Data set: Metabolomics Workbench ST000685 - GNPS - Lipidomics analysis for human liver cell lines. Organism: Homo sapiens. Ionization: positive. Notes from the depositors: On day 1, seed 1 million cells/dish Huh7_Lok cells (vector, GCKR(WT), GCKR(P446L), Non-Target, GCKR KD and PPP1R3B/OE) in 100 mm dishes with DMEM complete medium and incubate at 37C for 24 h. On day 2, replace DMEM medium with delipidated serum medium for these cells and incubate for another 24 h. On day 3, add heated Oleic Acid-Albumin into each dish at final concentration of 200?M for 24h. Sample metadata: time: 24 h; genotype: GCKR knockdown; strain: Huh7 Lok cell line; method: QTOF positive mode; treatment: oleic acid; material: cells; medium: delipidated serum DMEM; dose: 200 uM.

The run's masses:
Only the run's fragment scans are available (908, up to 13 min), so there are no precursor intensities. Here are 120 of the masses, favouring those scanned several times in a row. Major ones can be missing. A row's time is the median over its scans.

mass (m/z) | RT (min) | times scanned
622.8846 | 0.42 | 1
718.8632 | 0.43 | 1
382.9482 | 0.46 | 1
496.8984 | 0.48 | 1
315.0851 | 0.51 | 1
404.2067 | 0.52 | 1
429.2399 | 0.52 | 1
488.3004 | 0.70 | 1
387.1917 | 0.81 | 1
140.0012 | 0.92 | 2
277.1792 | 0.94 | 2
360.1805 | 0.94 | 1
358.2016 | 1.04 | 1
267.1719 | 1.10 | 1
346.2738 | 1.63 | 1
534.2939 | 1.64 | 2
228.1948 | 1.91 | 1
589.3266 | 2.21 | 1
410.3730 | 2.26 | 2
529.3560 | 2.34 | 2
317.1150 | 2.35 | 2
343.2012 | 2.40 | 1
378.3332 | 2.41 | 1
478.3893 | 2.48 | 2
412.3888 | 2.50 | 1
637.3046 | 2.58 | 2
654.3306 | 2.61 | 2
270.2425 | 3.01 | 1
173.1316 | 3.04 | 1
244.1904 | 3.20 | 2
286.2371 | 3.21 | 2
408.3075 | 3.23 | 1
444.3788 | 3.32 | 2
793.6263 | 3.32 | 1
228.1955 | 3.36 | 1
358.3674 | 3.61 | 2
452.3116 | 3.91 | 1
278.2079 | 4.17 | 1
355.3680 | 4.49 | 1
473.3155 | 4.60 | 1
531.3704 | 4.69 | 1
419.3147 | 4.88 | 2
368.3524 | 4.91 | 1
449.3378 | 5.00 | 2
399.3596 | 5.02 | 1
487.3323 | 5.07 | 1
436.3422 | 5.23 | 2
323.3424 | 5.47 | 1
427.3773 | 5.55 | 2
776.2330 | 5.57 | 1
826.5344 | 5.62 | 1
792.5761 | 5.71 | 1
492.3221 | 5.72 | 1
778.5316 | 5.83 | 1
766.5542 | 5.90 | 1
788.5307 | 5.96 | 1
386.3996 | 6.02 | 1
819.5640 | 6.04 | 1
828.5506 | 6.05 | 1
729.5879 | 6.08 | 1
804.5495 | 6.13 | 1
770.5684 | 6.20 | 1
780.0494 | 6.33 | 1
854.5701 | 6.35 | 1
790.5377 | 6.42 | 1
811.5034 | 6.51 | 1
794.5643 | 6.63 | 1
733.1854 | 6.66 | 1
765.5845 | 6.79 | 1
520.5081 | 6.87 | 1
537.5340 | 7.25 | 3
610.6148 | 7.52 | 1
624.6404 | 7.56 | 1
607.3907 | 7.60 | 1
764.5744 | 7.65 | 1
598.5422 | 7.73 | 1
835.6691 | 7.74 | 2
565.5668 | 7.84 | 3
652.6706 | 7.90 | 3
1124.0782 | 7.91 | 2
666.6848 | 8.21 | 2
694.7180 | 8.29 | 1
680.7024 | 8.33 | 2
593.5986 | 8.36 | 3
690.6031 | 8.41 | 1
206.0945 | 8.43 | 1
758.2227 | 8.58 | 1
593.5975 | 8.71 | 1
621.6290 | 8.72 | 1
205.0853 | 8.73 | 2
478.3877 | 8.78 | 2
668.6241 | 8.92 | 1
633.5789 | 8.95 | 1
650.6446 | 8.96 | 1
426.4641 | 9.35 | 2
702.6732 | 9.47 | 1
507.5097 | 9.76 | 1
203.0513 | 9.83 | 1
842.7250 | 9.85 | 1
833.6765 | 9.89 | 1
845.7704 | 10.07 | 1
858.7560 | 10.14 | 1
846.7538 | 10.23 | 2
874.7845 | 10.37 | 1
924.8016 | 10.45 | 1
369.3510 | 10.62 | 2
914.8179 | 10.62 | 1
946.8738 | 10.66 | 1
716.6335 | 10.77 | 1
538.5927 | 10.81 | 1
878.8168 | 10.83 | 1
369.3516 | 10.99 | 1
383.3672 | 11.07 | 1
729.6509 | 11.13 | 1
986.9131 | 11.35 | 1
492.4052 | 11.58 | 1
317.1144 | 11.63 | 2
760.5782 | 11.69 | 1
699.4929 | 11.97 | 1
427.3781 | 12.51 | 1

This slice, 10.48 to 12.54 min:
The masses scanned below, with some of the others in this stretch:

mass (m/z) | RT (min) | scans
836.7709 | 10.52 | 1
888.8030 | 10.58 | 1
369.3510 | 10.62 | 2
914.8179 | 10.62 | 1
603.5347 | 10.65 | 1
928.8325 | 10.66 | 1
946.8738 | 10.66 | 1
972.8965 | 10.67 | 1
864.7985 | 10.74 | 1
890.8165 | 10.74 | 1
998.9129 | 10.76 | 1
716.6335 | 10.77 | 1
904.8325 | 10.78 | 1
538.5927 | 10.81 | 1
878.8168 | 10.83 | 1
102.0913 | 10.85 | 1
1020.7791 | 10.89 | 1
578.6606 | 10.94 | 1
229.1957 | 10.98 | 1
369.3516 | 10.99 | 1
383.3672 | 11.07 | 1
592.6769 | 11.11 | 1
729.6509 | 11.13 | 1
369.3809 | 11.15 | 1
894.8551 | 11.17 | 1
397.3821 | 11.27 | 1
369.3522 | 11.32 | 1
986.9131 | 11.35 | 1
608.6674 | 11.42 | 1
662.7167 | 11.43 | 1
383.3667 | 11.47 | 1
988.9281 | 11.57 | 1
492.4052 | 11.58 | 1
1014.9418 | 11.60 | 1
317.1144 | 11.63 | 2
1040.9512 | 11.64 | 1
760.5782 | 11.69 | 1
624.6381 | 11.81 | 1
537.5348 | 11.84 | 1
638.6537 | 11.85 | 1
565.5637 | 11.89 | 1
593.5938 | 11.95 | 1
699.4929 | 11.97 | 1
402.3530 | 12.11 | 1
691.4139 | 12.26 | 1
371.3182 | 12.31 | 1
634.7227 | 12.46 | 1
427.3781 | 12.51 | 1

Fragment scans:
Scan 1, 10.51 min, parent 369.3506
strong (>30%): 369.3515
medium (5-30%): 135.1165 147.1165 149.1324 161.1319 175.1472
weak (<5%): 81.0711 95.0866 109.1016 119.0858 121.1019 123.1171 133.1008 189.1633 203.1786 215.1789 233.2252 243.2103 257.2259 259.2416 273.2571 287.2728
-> Ion formula C27H45+; adduct and structure open. Estimated probability 1.00. Likely class: Steroids and steroid derivatives.
Peak assignments: 109.1016 C8H13+; 119.0858 C9H11+; 121.1019 C9H13+; 123.1171 C9H15+; 133.1008 C10H13+; 135.1165 C10H15+; 147.1165 C11H15+; 149.1324 C11H17+; 161.1319 C12H17+; 175.1472 C13H19+; 189.1633 C14H21+; 203.1786 C15H23+; 215.1789 C16H23+; 233.2252 C17H29+; 243.2103 C18H27+; 257.2259 C19H29+; 259.2416 C19H31+; 273.2571 C20H33+ loss of C7H12; 287.2728 C21H35+ loss of C6H10; 369.3515 C27H45+ (precursor)

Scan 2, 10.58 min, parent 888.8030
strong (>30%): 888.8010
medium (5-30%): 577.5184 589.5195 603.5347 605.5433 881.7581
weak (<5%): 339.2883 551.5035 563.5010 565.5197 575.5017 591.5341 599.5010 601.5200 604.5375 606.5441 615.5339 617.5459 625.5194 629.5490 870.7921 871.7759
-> Ion formula C56H106NO6+; adduct and structure open. Estimated probability 1.00. Likely class: Glycerolipids.
Peak assignments: 339.2883 C21H39O3+; 551.5035 C35H67O4+; 563.5010 C36H67O4+; 565.5197 C36H69O4+; 575.5017 C37H67O4+; 577.5184 C37H69O4+; 589.5195 C38H69O4+; 591.5341 C38H71O4+; 601.5200 C39H69O4+; 603.5347 C39H71O4+; 606.5441 C38H72NO4+; 615.5339 C40H71O4+; 617.5459 C40H73O4+; 629.5490 C41H73O4+; 871.7759 C56H103O6+ loss of NH3; 888.8010 C56H106NO6+ (precursor)

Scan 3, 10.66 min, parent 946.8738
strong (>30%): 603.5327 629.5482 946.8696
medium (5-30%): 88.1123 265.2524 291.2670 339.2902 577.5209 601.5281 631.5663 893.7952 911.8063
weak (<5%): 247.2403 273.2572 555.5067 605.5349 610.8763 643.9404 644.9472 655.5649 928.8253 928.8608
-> Tentative composition C60H116NO6+. Estimated probability 0.76. Likely class: Glycerolipids.
Peak assignments: 247.2403 C18H31+; 265.2524 C18H33O+; 291.2670 C20H35O+; 339.2902 C21H39O3+; 577.5209 C37H69O4+; 603.5327 C39H71O4+; 631.5663 C41H75O4+; 928.8608 C60H114NO5+ loss of H2O; 946.8696 C60H116NO6+ (precursor)

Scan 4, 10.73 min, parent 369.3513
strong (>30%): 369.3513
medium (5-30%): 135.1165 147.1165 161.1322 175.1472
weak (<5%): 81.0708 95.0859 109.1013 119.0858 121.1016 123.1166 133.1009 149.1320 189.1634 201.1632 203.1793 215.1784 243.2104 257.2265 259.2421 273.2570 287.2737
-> Ion formula C27H45+; adduct and structure open. Estimated probability 1.00. Likely class: Steroids and steroid derivatives.
Peak assignments: 81.0708 C6H9+; 95.0859 C7H11+; 109.1013 C8H13+; 119.0858 C9H11+; 121.1016 C9H13+; 123.1166 C9H15+; 133.1009 C10H13+; 135.1165 C10H15+; 147.1165 C11H15+; 149.1320 C11H17+; 161.1322 C12H17+; 175.1472 C13H19+; 189.1634 C14H21+; 201.1632 C15H21+; 203.1793 C15H23+; 215.1784 C16H23+; 243.2104 C18H27+; 257.2265 C19H29+; 259.2421 C19H31+; 273.2570 C20H33+ loss of C7H12; 287.2737 C21H35+ loss of C6H10; 369.3513 C27H45+ (precursor)

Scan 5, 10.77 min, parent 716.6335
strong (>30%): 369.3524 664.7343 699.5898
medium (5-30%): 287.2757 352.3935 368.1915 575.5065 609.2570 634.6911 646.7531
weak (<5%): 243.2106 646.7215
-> Tentative composition C49H82NO2+.

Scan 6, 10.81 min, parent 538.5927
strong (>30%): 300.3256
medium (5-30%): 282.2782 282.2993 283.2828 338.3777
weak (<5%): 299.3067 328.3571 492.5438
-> Ion formula C36H76NO+; adduct and structure open. Estimated probability 0.99. Likely class: Organonitrogen compounds.
Peak assignments: 300.3256 C19H42NO+; 338.3777 C23H48N+

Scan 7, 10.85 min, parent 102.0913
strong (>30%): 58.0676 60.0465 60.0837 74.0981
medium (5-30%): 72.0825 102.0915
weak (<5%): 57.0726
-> Tentative composition C5H12NO+.

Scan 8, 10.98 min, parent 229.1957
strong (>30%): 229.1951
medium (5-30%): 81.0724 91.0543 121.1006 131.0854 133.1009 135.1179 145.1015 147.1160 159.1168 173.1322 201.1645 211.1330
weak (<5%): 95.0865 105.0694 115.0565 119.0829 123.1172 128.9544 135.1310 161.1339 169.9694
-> Ion formula C17H25+; adduct and structure open. Estimated probability 0.99.
Peak assignments: 91.0543 C7H7+; 95.0865 C7H11+; 105.0694 C8H9+; 121.1006 C9H13+; 123.1172 C9H15+; 131.0854 C10H11+ loss of C7H14; 133.1009 C10H13+ loss of C7H12; 145.1015 C11H13+ loss of C6H12; 147.1160 C11H15+ loss of C6H10; 159.1168 C12H15+ loss of C5H10; 173.1322 C13H17+ loss of C4H8; 201.1645 C15H21+ loss of C2H4; 229.1951 C17H25+ (precursor)

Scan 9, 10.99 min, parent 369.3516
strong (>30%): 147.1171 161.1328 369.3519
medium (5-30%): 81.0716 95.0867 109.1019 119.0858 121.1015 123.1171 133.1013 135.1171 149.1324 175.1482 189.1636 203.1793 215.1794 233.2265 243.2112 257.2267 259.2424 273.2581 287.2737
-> Ion formula C27H45+; adduct and structure open. Estimated probability 1.00. Likely class: Steroids and steroid derivatives.
Peak assignments: 109.1019 C8H13+; 119.0858 C9H11+; 121.1015 C9H13+; 123.1171 C9H15+; 133.1013 C10H13+; 135.1171 C10H15+; 147.1171 C11H15+; 149.1324 C11H17+; 161.1328 C12H17+; 175.1482 C13H19+; 189.1636 C14H21+; 203.1793 C15H23+; 215.1794 C16H23+; 233.2265 C17H29+; 243.2112 C18H27+; 257.2267 C19H29+; 259.2424 C19H31+; 273.2581 C20H33+ loss of C7H12; 287.2737 C21H35+ loss of C6H10; 369.3519 C27H45+ (precursor)

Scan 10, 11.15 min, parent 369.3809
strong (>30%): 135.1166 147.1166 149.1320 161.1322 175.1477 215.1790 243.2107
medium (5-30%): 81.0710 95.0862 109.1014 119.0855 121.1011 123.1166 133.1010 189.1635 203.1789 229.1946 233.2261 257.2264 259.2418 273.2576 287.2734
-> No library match. No confident formula. Low-mass fragments fit 161.1322 C12H17+, 149.1320 C11H17+, 147.1166 C11H15+, 135.1166 C10H15+, 133.1010 C10H13+, 123.1166 C9H15+, 121.1011 C9H13+, 119.0855 C9H11+, 109.1014 C8H13+, 95.0862 C7H11+.

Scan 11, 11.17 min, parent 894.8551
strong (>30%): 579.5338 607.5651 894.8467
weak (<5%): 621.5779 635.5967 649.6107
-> Ion C56H112NO6+, likely [M+NH4]+ of C56H108O6; structure open. Estimated probability 0.99. Likely class: Glycerolipids.
Peak assignments: 579.5338 C37H71O4+; 607.5651 C39H75O4+; 621.5779 C40H77O4+; 635.5967 C41H79O4+; 649.6107 C42H81O4+; 894.8467 C56H112NO6+ (precursor)

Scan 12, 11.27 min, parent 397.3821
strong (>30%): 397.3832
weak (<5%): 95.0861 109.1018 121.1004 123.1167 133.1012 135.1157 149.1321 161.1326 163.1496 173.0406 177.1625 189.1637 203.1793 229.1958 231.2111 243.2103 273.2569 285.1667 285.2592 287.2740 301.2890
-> Tentative composition C29H49+. Estimated probability 0.80.
Peak assignments: 95.0861 C7H11+; 109.1018 C8H13+; 121.1004 C9H13+; 123.1167 C9H15+; 133.1012 C10H13+; 135.1157 C10H15+; 149.1321 C11H17+; 161.1326 C12H17+; 177.1625 C13H21+; 189.1637 C14H21+; 203.1793 C15H23+; 229.1958 C17H25+; 231.2111 C17H27+; 243.2103 C18H27+; 273.2569 C20H33+; 285.2592 C21H33+; 287.2740 C21H35+; 301.2890 C22H37+ loss of C7H12; 397.3832 C29H49+ (precursor)

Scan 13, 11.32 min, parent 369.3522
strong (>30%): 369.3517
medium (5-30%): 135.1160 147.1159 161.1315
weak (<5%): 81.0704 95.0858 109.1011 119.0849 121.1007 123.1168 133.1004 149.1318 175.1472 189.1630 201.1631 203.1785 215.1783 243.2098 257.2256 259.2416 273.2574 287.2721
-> Ion formula C27H45+; adduct and structure open. Estimated probability 1.00. Likely class: Steroids and steroid derivatives.
Peak assignments: 81.0704 C6H9+; 95.0858 C7H11+; 109.1011 C8H13+; 119.0849 C9H11+; 121.1007 C9H13+; 123.1168 C9H15+; 133.1004 C10H13+; 135.1160 C10H15+; 147.1159 C11H15+; 149.1318 C11H17+; 161.1315 C12H17+; 175.1472 C13H19+; 189.1630 C14H21+; 201.1631 C15H21+; 203.1785 C15H23+; 215.1783 C16H23+; 243.2098 C18H27+; 257.2256 C19H29+; 259.2416 C19H31+; 273.2574 C20H33+ loss of C7H12; 287.2721 C21H35+ loss of C6H10; 369.3517 C27H45+ (precursor)

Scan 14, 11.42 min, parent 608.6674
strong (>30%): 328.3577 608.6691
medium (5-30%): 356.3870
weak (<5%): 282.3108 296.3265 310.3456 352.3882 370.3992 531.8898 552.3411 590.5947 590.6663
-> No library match. Candidate ion formulas, none certain: C41H86NO+ 0.52. If C41H86NO+: assigned ions: 356.3870 C23H50NO+, 328.3577 C21H46NO+, 310.3456 C21H44N+.

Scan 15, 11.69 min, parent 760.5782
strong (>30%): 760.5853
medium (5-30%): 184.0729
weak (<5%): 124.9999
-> Tentatively the lipid PC 34:2 (C42H80NO8P, [M+H]+). What was isolated is the M+2 isotope of that ion. Estimated probability 0.50.

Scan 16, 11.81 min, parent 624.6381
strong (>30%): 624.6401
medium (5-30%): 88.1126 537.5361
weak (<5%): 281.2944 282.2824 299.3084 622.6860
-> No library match. Candidate ion formulas, none certain: C39H82N3O2+ 0.14. Low-mass fragments fit 88.1126 C5H14N+.

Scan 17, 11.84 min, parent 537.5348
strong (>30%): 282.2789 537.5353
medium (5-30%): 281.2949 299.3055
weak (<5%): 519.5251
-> [M+H]+ of C34H68N2O2; a weak lead is N-[2-(hexadecanoylamino)ethyl]hexadecanamide, CCCCCCCCCCCCCCCC(=O)NCCNC(=O)CCCCCCCCCCCCCCC or something close to it. Estimated probability 0.51.
Peak assignments: 281.2949 C18H37N2+; 282.2789 C18H36NO+; 299.3055 C18H39N2O+; 519.5251 C34H67N2O+ loss of H2O; 537.5353 C34H69N2O2+ (precursor)
Possible structures for C34H68N2O2 [M+H]+ (probability): N-[2-(hexadecanoylamino)ethyl]hexadecanamide, CCCCCCCCCCCCCCCC(=O)NCCNC(=O)CCCCCCCCCCCCCCC 42%; 2-hexyl-N-[2-(2-hexyldecanoylamino)ethyl]decanamide, CCCCCCCCC(CCCCCC)C(=O)NCCNC(=O)C(CCCCCC)CCCCCCCC 4%; something else 54%

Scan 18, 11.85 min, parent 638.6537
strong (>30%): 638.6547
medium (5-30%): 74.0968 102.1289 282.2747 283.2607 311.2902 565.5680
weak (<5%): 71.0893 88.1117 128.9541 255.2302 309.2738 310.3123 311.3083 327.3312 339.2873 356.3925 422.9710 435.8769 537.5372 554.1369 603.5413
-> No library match. No confident formula. Low-mass fragments fit 88.1117 C5H14N+, 74.0968 C4H12N+.

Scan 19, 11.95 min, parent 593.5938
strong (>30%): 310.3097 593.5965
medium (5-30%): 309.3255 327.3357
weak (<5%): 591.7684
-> [M+H]+ of C38H76N2O2; probably CCCCCCCCCCCCCCCCCC(=O)NCCNC(=O)CCCCCCCCCCCCCCCCC or a near isomer. Estimated probability 0.75. Likely class: Fatty Acyls.
Peak assignments: 309.3255 C20H41N2+; 310.3097 C20H40NO+; 327.3357 C20H43N2O+; 593.5965 C38H77N2O2+ (precursor)

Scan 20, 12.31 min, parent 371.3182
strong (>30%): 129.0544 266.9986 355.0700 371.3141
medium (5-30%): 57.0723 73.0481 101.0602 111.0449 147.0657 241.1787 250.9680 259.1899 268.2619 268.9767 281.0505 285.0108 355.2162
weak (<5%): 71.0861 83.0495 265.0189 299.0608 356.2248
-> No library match. No confident formula. Low-mass fragments fit 111.0449 C6H7O2+, 101.0602 C5H9O2+.

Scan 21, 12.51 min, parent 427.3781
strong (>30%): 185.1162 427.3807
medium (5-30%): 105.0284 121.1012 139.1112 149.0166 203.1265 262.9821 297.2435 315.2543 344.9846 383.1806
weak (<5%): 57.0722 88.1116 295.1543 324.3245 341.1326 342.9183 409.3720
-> Ion C26H51O4+, likely [M+H]+ of C26H50O4; structure open. Estimated probability 0.78. Likely class: Fatty Acyls.
Peak assignments: 121.1012 C9H13+; 139.1112 C9H15O+; 185.1162 C10H17O3+; 203.1265 C10H19O4+; 297.2435 C18H33O3+; 315.2543 C18H35O4+; 427.3807 C26H51O4+ (precursor)

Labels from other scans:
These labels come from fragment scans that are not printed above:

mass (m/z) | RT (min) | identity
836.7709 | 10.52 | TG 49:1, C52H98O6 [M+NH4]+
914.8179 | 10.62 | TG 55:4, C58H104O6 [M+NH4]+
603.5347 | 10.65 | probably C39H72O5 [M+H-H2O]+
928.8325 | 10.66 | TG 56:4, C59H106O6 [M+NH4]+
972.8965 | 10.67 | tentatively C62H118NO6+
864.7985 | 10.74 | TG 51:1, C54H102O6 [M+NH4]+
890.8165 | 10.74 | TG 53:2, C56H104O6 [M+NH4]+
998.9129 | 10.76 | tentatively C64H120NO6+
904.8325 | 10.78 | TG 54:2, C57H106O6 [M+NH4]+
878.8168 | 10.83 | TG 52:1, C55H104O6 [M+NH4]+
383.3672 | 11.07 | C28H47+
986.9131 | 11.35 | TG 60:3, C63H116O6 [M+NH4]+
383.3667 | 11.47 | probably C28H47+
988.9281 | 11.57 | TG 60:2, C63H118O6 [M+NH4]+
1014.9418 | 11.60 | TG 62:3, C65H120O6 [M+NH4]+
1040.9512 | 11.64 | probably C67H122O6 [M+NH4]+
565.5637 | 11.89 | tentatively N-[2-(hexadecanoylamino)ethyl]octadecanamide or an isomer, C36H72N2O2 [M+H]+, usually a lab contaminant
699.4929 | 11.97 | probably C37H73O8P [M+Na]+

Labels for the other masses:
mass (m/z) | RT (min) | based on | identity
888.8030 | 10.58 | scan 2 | C56H106NO6+
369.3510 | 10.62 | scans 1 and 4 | C27H45+
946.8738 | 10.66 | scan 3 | tentatively C60H116NO6+
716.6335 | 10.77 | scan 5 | tentatively C49H82NO2+
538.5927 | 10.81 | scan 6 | C36H76NO+
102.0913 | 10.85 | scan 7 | tentatively C5H12NO+
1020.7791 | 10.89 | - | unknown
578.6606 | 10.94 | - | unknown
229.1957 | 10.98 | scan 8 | C17H25+
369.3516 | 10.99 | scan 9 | C27H45+
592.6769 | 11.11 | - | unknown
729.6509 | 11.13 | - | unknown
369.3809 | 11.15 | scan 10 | unknown
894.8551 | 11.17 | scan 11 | probably C56H108O6 [M+NH4]+
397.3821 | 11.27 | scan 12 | tentatively C29H49+
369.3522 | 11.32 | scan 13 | C27H45+
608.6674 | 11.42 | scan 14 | unknown
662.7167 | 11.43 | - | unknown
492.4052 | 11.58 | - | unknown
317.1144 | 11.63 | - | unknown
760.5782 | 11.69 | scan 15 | perhaps an isotope peak of C42H81NO8P+
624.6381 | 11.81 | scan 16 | unknown
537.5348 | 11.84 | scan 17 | tentatively N-[2-(hexadecanoylamino)ethyl]hexadecanamide or an isomer, C34H68N2O2 [M+H]+, usually a lab contaminant
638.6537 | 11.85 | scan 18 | unknown
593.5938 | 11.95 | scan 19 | likely CCCCCCCCCCCCCCCCCC(=O)NCCNC(=O)CCCCCCCCCCCCCCCCC or an isomer, C38H76N2O2 [M+H]+, usually a lab contaminant
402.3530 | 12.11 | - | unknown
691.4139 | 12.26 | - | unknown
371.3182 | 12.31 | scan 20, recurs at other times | unknown (perhaps background, or a peak's tail)
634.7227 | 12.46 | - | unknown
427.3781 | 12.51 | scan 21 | probably C26H50O4 [M+H]+